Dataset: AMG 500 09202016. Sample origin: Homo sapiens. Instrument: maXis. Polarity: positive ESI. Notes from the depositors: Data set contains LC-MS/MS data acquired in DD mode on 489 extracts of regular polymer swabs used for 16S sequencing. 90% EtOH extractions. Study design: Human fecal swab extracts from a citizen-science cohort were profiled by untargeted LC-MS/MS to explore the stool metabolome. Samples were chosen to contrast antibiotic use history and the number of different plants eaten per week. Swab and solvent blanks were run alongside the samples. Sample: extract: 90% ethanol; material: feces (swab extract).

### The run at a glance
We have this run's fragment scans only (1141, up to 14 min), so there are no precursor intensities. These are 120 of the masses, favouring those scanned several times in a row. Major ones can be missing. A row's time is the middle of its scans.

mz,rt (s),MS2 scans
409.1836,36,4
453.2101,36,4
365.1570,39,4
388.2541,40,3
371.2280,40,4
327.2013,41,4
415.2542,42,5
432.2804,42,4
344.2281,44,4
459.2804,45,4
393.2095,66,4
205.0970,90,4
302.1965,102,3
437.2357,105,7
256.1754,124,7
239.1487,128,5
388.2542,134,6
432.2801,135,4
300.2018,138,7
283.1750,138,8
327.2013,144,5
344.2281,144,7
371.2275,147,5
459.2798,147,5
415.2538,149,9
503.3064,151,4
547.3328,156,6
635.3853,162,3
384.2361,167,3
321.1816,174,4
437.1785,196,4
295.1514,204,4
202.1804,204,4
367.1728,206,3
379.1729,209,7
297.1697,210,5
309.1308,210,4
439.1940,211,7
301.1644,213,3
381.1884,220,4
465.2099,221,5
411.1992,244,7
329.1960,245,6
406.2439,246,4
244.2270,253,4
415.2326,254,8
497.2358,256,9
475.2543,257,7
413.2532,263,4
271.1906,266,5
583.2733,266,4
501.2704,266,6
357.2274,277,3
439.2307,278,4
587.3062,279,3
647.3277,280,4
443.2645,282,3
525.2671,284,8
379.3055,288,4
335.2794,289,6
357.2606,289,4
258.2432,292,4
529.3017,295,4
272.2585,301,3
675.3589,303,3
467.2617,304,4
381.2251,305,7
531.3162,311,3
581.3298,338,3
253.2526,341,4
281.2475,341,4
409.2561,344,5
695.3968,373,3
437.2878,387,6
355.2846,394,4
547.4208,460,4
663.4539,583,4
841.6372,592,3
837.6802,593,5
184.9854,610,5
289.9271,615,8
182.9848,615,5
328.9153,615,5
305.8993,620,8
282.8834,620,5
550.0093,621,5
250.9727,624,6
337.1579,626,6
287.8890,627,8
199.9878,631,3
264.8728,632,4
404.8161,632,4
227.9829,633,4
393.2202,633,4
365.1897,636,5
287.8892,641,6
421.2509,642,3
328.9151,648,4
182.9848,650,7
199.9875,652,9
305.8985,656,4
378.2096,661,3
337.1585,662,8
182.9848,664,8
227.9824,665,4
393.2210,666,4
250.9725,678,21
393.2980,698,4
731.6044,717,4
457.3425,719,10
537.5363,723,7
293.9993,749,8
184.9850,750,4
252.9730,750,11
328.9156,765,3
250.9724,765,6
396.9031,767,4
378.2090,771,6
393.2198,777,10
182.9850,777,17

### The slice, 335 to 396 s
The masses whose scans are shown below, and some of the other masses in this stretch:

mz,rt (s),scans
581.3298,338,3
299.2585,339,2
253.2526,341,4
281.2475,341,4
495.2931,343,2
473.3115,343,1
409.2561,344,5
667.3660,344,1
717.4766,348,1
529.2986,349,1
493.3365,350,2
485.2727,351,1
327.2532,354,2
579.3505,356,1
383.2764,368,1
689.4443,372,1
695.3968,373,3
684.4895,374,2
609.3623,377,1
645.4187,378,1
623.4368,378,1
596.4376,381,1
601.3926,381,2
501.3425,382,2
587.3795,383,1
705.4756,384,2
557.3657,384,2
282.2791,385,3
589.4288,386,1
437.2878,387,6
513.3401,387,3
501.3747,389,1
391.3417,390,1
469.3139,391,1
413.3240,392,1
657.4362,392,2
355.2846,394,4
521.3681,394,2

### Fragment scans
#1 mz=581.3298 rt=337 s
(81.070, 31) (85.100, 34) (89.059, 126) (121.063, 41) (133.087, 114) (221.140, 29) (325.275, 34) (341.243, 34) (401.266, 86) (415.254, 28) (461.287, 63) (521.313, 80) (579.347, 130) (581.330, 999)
Ion formula probably C26H54NaO10S+. This spectrum alone may not be enough to confirm it. Confidence 0.51.
Chance of each structure for C26H54O10S [M+Na]+: CCCCCCCCCCCCCCOCCOCCOCCOCCOCCOCCOS(=O)(=O)O, p=0.29; other, p=0.71
Peak assignments: 81.070 = C6H9+; 85.100 = C6H13+; 89.059 = C4H9O2+; 121.063 = C8H9O+; 415.254 = C18H39O10+; 521.313 = C26H49O8S+; 581.330 = precursor

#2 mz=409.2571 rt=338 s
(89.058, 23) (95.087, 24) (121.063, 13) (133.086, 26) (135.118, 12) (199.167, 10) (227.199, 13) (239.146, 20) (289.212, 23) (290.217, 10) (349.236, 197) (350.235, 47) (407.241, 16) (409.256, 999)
Ion formula probably C21H38NaO6+. This scan alone may not settle the call. Confidence 0.73.
Peak assignments: 121.063 = C8H9O+; 227.199 = C14H27O2+; 289.212 = C17H30NaO2+; 349.236 = C21H33O4+; 409.256 = precursor

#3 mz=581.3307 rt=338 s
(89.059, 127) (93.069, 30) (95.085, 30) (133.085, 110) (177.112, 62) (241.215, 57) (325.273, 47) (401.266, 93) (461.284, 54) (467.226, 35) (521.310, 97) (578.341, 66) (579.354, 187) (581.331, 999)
Ion formula probably C29H50NaO10+. Confidence 0.57.
Peak assignments: 89.059 = C4H9O2+; 93.069 = C7H9+; 95.085 = C7H11+; 133.085 = C6H13O3+; 177.112 = C8H17O4+; 241.215 = C15H29O2+; 325.273 = C20H37O3+; 401.266 = C23H38NaO4+; 461.284 = C25H42NaO6+; 467.226 = C22H36NaO9+; 521.310 = C29H45O8+; 581.331 = precursor

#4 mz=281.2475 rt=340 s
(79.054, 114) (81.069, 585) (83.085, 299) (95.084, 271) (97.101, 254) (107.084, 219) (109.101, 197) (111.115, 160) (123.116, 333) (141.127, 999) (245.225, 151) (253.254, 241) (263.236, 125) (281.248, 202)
Composition C18H33O2+; not identified further. Confidence 1.00.
Peak assignments: 79.054 = C6H7+; 81.069 = C6H9+; 83.085 = C6H11+; 95.084 = C7H11+; 97.101 = C7H13+; 107.084 = C8H11+; 109.101 = C8H13+; 111.115 = C8H15+; 123.116 = C9H15+; 141.127 = C9H17O+; 245.225 = C18H29+; 263.236 = C18H31O+; 281.248 = precursor

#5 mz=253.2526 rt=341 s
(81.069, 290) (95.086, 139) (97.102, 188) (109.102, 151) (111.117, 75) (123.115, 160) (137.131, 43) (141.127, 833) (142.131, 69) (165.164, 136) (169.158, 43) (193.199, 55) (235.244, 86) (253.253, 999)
Likely formula C17H32O ([M+H]+, ion C17H33O+). Confidence 0.89.
Peak assignments: 81.069 = C6H9+; 95.086 = C7H11+; 109.102 = C8H13+; 111.117 = C8H15+; 137.131 = C10H17+; 141.127 = C9H17O+; 165.164 = C12H21+; 169.158 = C11H21O+; 253.253 = precursor

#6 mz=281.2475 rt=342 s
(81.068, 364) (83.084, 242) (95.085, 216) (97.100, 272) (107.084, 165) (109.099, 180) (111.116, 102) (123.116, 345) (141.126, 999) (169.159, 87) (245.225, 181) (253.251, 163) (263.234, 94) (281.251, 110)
Composition C18H33O2+; not identified further. Confidence 1.00.
Peak assignments: 95.085 = C7H11+; 97.100 = C7H13+; 107.084 = C8H11+; 111.116 = C8H15+; 123.116 = C9H15+; 141.126 = C9H17O+; 245.225 = C18H29+; 253.251 = C17H33O+; 263.234 = C18H31O+

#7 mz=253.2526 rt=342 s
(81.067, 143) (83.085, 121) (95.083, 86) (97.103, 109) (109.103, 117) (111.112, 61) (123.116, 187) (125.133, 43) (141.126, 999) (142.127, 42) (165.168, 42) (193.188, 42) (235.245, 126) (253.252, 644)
Composition C17H33O+; not identified further. Possibly formed in the source. Confidence 0.92.
Peak assignments: 83.085 = C6H11+; 123.116 = C9H15+; 125.133 = C9H17+; 141.126 = C9H17O+; 253.252 = precursor

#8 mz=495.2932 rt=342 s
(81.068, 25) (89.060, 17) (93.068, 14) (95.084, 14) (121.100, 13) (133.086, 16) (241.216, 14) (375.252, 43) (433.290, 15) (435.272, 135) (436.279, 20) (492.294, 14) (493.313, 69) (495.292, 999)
Ion formula probably C25H44NaO8+. Confidence 0.61.
Peak assignments: 89.060 = C4H9O2+; 95.084 = C7H11+; 121.100 = C9H13+; 133.086 = C6H13O3+; 241.216 = C15H29O2+; 375.252 = C23H35O4+; 433.290 = C24H42NaO5+; 495.292 = precursor

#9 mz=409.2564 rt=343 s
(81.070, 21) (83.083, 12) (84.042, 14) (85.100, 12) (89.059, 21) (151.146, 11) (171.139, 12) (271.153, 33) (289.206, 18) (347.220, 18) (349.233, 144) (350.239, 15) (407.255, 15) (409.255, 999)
Ion formula probably C21H38NaO6+. Confidence 0.59.
Peak assignments: 81.070 = C6H9+; 271.153 = C14H23O5+; 349.233 = C19H34NaO4+; 409.255 = precursor

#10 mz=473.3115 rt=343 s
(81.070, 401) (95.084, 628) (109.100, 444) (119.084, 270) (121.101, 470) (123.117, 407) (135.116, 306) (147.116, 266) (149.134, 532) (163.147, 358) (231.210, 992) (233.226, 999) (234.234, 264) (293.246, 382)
Ion formula probably C25H45O8+. This ion alone may not settle the call. Confidence 0.50.
Peak assignments: 81.070 = C6H9+; 95.084 = C7H11+; 119.084 = C9H11+; 121.101 = C9H13+; 123.117 = C9H15+; 135.116 = C10H15+; 147.116 = C11H15+; 163.147 = C12H19+; 231.210 = C17H27+; 233.226 = C17H29+; 293.246 = C19H33O2+

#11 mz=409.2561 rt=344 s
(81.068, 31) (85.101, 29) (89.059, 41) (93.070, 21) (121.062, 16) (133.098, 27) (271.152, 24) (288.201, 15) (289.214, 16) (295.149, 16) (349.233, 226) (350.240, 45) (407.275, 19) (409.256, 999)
Ion formula probably C21H38NaO6+. Confidence 0.61.
Peak assignments: 85.101 = C6H13+; 93.070 = C7H9+; 121.062 = C6H10NaO+; 295.149 = C14H24NaO5+; 349.233 = C19H34NaO4+; 409.256 = precursor

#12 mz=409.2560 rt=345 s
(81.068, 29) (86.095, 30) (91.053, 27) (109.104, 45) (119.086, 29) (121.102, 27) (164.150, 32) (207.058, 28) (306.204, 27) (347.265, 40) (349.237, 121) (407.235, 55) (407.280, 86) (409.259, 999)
By mass alone: 91.053 C7H7+.

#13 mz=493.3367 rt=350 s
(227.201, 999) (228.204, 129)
Ion formula probably C25H49O9+. Confidence 0.89.
Peak assignments: 227.201 = C14H27O2+

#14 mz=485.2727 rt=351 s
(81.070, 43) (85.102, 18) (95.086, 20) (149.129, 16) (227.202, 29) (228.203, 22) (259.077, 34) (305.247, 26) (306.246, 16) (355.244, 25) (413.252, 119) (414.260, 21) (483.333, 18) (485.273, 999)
By mass alone: 95.086 C7H11+, 85.102 C6H13+, 81.070 C6H9+.

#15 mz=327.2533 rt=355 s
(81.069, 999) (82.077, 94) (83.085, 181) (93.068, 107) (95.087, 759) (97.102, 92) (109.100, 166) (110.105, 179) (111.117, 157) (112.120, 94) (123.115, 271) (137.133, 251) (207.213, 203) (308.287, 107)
Composition C19H35O4+; not identified further. Confidence 0.98.
Peak assignments: 81.069 = C6H9+; 83.085 = C6H11+; 93.068 = C7H9+; 97.102 = C7H13+; 109.100 = C8H13+; 111.117 = C8H15+; 123.115 = C9H15+; 137.133 = C10H17+

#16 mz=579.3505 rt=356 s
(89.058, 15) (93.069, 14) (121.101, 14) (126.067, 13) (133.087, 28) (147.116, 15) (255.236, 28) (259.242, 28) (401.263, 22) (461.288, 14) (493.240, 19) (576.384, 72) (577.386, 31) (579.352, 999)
By mass alone: 147.116 C11H15+, 121.101 C9H13+, 93.069 C7H9+.

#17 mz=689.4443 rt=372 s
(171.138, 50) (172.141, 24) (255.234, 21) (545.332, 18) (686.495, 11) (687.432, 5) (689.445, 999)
Ion formula probably C34H66NaO12+. This ion alone may not settle the call.

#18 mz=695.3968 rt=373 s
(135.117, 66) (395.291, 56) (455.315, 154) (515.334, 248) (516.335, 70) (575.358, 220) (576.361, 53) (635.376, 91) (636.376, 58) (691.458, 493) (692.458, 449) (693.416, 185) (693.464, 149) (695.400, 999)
Neutral losses: C2H4O2 to 635.376, C6H12O6 to 515.334. By mass alone: 135.117 C10H15+.

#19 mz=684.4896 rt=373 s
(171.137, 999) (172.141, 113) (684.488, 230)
Likely formula C34H66O12 ([M+NH4]+, ion C34H70NO12+). Confidence 0.82.
Chance of each structure for C34H66O12 [M+NH4]+: CCCCCCCC(=O)OCCOCCOCCOCCOCCOCCOCCOCCOCCOC(=O)CCCCCCC, p=0.46; CCCCC(CC)C(=O)OCCOCCOCCOCCOCCOCCOCCOCCOCCOC(=O)C(CC)CCCC, p=0.09; CCCCCCCC(=O)OCCOCCOCCOCCOCCOCCOCCOCCOCCOC(=O)C(CC)CCCC, p=0.04; other, p=0.41
Peak assignments: 171.137 = C10H19O2+; 684.488 = precursor

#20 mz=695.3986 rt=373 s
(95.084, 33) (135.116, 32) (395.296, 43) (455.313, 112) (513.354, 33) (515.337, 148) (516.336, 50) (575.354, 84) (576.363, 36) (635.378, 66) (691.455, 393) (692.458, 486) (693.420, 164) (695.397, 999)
Neutral losses: C2H4O2 to 635.378. By mass alone: 135.116 C10H15+.

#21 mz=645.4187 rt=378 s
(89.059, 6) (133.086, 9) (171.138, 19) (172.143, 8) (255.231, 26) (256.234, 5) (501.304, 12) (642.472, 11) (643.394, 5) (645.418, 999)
[M+Na]+ of C32H62O11; a weak lead is CCCCCCCC(=O)OCCOCCOCCOCCOCCOCCOCCOCCOC(=O)CCCCCCC or something close to it. Confidence 0.51. Likely class: Fatty Acyls.
Chance of each structure for C32H62O11 [M+Na]+: CCCCCCCC(=O)OCCOCCOCCOCCOCCOCCOCCOCCOC(=O)CCCCCCC, p=0.30; CCCCC(CC)C(=O)OCCOCCOCCOCCOCCOCCOCCOCCOC(=O)C(CC)CCCC, p=0.25; CCCCCCCC(=O)OCCOCCOCCOCCOCCOCCOCCOCCOC(=O)C(CC)CCCC, p=0.07; other, p=0.38
Peak assignments: 89.059 = C4H9O2+; 133.086 = C6H13O3+; 171.138 = C10H19O2+; 255.231 = C16H31O2+; 501.304 = C24H46NaO9+; 645.418 = precursor

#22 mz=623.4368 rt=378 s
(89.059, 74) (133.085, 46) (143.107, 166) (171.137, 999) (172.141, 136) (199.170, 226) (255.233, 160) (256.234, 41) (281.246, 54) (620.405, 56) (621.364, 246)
Comes out with scan 21, and the two masses fit one molecule, C32H62O11, as [M+Na]+ there and [M+H]+ here. So this ion is probably C32H63O11+.
Peak assignments: 89.059 = C4H9O2+; 133.085 = C6H13O3+; 143.107 = C8H15O2+; 171.137 = C10H19O2+; 199.170 = C12H23O2+; 281.246 = C18H33O2+

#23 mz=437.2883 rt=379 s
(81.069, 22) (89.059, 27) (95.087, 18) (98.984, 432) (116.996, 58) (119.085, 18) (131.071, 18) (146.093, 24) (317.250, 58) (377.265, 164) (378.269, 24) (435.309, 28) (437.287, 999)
Likely formula C23H42O6 ([M+Na]+, ion C23H42NaO6+). Confidence 0.93.
Chance of each structure for C23H42O6 [M+Na]+: CCCCCCCCCCCCCCC(OC(C)=O)C(COC(C)=O)OC(C)=O (in silico), p=0.07; methyl 9,10-diacetyloxyoctadecanoate, CCCCCCCCC(OC(C)=O)C(CCCCCCCC(=O)OC)OC(C)=O, p=0.05; CCCCCCCCCCCCCC(CC(COC(C)=O)OC(C)=O)OC(C)=O (in silico), p=0.03; other, p=0.85
Peak assignments: 81.069 = C6H9+; 119.085 = C9H11+; 377.265 = C21H38NaO4+; 437.287 = precursor

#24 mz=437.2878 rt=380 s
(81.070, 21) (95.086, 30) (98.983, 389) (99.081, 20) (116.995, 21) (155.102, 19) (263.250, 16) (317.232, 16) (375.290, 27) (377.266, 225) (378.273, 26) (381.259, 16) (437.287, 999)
Likely formula C23H42O6 ([M+Na]+, ion C23H42NaO6+). Confidence 0.91.
Chance of each structure for C23H42O6 [M+Na]+: CCCCCCCCCCCCCCC(OC(C)=O)C(COC(C)=O)OC(C)=O (in silico), p=0.07; methyl 9,10-diacetyloxyoctadecanoate, CCCCCCCCC(OC(C)=O)C(CCCCCCCC(=O)OC)OC(C)=O, p=0.05; CCCCCCCCCCCCCC(CC(COC(C)=O)OC(C)=O)OC(C)=O (in silico), p=0.03; other, p=0.85
Peak assignments: 81.070 = C6H9+; 95.086 = C7H11+; 317.232 = C17H33O5+; 377.266 = C21H38NaO4+; 381.259 = C20H38NaO5+; 437.287 = precursor

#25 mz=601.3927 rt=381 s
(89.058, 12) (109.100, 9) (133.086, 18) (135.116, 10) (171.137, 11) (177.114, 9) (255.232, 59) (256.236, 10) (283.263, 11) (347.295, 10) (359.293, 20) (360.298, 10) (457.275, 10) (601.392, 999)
Likely formula C30H58O10 ([M+Na]+, ion C30H58NaO10+). Confidence 0.91.
Chance of each structure for C30H58O10 [M+Na]+: CCCCCCCC(=O)OCCOCCOCCOCCOCCOCCOCCOC(=O)CCCCCCC, p=0.32; CCCCC(CC)C(=O)OCCOCCOCCOCCOCCOCCOCCOC(=O)C(CC)CCCC, p=0.14; CCCCCCCC(=O)OCCOCCOCCOCCOCCOCCOCCOC(=O)C(CC)CCCC, p=0.13; other, p=0.41
Peak assignments: 109.100 = C8H13+; 133.086 = C6H13O3+; 135.116 = C10H15+; 171.137 = C10H19O2+; 255.232 = C16H31O2+; 283.263 = C18H35O2+; 359.293 = C22H40NaO2+; 457.275 = C22H42NaO8+; 601.392 = precursor

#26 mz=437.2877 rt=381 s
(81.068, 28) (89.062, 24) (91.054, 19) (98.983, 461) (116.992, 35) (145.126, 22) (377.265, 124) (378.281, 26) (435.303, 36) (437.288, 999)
Likely formula C23H42O6 ([M+Na]+, ion C23H42NaO6+). Confidence 0.91.
Chance of each structure for C23H42O6 [M+Na]+: CCCCCCCCCCCCCCC(OC(C)=O)C(COC(C)=O)OC(C)=O (in silico), p=0.07; methyl 9,10-diacetyloxyoctadecanoate, CCCCCCCCC(OC(C)=O)C(CCCCCCCC(=O)OC)OC(C)=O, p=0.05; CCCCCCCCCCCCCC(CC(COC(C)=O)OC(C)=O)OC(C)=O (in silico), p=0.03; other, p=0.85
Peak assignments: 91.054 = C7H7+; 377.265 = C21H38NaO4+; 437.288 = precursor

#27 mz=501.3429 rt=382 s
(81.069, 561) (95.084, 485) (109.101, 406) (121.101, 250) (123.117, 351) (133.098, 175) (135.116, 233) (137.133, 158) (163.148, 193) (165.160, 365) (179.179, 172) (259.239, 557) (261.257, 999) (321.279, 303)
Neutral losses: C6H12O6 to 321.279. By mass alone: 163.148 C12H19+, 137.133 C10H17+, 135.116 C10H15+, 123.117 C9H15+, 121.101 C9H13+, 109.101 C8H13+, 81.069 C6H9+.

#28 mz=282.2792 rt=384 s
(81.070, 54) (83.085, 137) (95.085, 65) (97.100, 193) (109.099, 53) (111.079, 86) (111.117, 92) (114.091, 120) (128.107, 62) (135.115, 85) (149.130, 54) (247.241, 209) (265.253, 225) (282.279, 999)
Likely formula C18H35NO ([M+H]+, ion C18H36NO+). Confidence 0.85.
Peak assignments: 81.070 = C6H9+; 83.085 = C6H11+; 95.085 = C7H11+; 97.100 = C7H13+; 111.079 = C7H11O+; 111.117 = C8H15+; 114.091 = C6H12NO+; 128.107 = C7H14NO+; 247.241 = C18H31+; 265.253 = C18H33O+; 282.279 = precursor

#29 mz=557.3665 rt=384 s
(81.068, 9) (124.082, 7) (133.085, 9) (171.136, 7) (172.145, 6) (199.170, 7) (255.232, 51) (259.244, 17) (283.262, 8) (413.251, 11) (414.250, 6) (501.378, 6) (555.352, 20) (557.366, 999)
[M+Na]+ of C28H54O9; a weak lead is CCCCCCCCCCCCCCCC(=O)OCCOCCOCCOCCOCCOCC(=O)O or something close to it. This scan alone may not settle the call. Confidence 0.62.
Peak assignments: 133.085 = C6H13O3+; 171.136 = C10H19O2+; 255.232 = C16H31O2+; 283.262 = C18H35O2+; 413.251 = C20H38NaO7+; 557.366 = precursor

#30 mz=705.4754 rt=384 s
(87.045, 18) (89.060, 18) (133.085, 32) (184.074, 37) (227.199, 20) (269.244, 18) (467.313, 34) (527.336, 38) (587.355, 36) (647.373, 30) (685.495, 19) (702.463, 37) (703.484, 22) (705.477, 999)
By mass alone: 89.060 C4H9O2+, 87.045 C4H7O2+.

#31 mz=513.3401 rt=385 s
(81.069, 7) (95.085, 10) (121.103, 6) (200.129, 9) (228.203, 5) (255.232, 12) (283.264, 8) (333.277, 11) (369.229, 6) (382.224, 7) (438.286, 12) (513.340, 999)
Composition C26H50NaO8+; not identified further. This scan alone may not settle the call.

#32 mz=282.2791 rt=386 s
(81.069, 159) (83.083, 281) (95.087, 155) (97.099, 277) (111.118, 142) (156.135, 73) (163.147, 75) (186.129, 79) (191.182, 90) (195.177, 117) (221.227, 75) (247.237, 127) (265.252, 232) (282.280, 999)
Composition C18H36NO+; not identified further.

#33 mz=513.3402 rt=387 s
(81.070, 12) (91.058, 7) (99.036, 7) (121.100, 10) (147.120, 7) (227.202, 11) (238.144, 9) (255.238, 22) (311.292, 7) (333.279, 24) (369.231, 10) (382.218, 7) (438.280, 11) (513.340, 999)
Ion formula probably C26H50NaO8+. This scan alone may not settle the call.

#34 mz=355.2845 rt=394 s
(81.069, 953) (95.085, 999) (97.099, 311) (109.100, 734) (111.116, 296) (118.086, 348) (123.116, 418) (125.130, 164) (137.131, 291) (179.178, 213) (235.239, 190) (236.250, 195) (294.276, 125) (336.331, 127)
Likely formula C21H38O4 ([M+H]+, ion C21H39O4+). Confidence 0.92.
Chance of each structure for C21H38O4 [M+H]+: [(Z,2S,14R)-14-acetyloxyheptadec-8-en-2-yl] acetate, CCCC(CCCCC=CCCCCCC(C)OC(C)=O)OC(C)=O, p=0.12; other, p=0.88
Peak assignments: 81.069 = C6H9+; 95.085 = C7H11+; 109.100 = C8H13+; 111.116 = C8H15+; 123.116 = C9H15+; 137.131 = C10H17+; 179.178 = C13H23+

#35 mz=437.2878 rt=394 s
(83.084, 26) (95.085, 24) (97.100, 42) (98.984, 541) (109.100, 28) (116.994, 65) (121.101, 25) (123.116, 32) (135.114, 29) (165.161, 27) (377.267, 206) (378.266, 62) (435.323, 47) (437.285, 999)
Likely formula C23H42O6 ([M+Na]+, ion C23H42NaO6+). Confidence 0.92.
Chance of each structure for C23H42O6 [M+Na]+: CCCCCCCCCCCCCCC(OC(C)=O)C(COC(C)=O)OC(C)=O (in silico), p=0.07; methyl 9,10-diacetyloxyoctadecanoate, CCCCCCCCC(OC(C)=O)C(CCCCCCCC(=O)OC)OC(C)=O, p=0.05; CCCCCCCCCCCCCC(CC(COC(C)=O)OC(C)=O)OC(C)=O (in silico), p=0.03; other, p=0.85
Peak assignments: 83.084 = C6H11+; 95.085 = C7H11+; 97.100 = C7H13+; 109.100 = C8H13+; 121.101 = C9H13+; 123.116 = C9H15+; 437.285 = precursor

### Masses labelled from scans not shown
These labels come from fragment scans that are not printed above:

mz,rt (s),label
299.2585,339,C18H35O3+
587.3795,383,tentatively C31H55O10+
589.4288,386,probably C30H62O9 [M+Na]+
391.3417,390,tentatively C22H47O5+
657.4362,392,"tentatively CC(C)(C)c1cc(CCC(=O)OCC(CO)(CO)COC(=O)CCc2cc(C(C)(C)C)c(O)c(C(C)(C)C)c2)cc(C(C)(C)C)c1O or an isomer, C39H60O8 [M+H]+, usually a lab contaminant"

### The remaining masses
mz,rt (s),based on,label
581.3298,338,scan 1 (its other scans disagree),tentatively C26H54NaO10S+
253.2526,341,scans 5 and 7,probably C17H32O [M+H]+
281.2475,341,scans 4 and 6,C18H33O2+
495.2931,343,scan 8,tentatively C25H44NaO8+
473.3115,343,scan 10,tentatively C25H45O8+
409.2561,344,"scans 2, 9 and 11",tentatively C21H38NaO6+
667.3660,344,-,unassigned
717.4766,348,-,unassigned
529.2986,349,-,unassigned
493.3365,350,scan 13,tentatively C25H49O9+
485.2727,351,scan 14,unassigned
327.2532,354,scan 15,C19H35O4+
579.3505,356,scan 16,unassigned
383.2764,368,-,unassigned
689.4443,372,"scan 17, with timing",probably [M+Na]+ of the molecule that gives 684.4895 (C34H66O12)
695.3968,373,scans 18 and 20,unassigned
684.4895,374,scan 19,probably C34H66O12 [M+NH4]+
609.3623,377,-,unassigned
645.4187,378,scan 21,"tentatively CCCCCCCC(=O)OCCOCCOCCOCCOCCOCCOCCOCCOC(=O)CCCCCCC or an isomer, C32H62O11 [M+Na]+, usually a lab contaminant"
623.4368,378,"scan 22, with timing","probably [M+H]+ of the molecule that gives 645.4187 (C32H62O11), usually a lab contaminant"
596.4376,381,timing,"probably [M+NH4]+ of the molecule that gives 601.3926 (C30H58O10), in a PEG-type series, so probably a contaminant"
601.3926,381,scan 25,"probably C30H58O10 [M+Na]+, in a PEG-type series, so probably a contaminant"
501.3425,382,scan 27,unassigned
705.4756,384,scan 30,unassigned
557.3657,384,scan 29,"tentatively CCCCCCCCCCCCCCCC(=O)OCCOCCOCCOCCOCCOCC(=O)O or an isomer, C28H54O9 [M+Na]+, usually a lab contaminant"
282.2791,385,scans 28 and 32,probably C18H35NO [M+H]+
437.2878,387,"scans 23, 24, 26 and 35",probably C23H42O6 [M+Na]+
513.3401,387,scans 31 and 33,"probably C26H50NaO8+, in a PEG-type series, so probably a contaminant"
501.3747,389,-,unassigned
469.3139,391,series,"probably an ethoxylated polymer, one of a series with steps of C2H4O"
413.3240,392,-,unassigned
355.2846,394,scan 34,probably C21H38O4 [M+H]+
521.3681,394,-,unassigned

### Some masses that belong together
- At 374 s, 2 masses probably come from one molecule, C34H66O12: 684.4895 [M+NH4]+ and 689.4443 [M+Na]+.
- At 378 s, 2 masses probably come from one molecule, tentatively CCCCCCCC(=O)OCCOCCOCCOCCOCCOCCOCCOCCOC(=O)CCCCCCC or an isomer (C32H62O11), usually a lab contaminant: 645.4187 [M+Na]+ and 623.4368 [M+H]+.
- At 381 s, 2 masses probably come from one molecule, C30H58O10, in a PEG-type series, so probably a contaminant: 601.3926 [M+Na]+ and 596.4376 [M+NH4]+.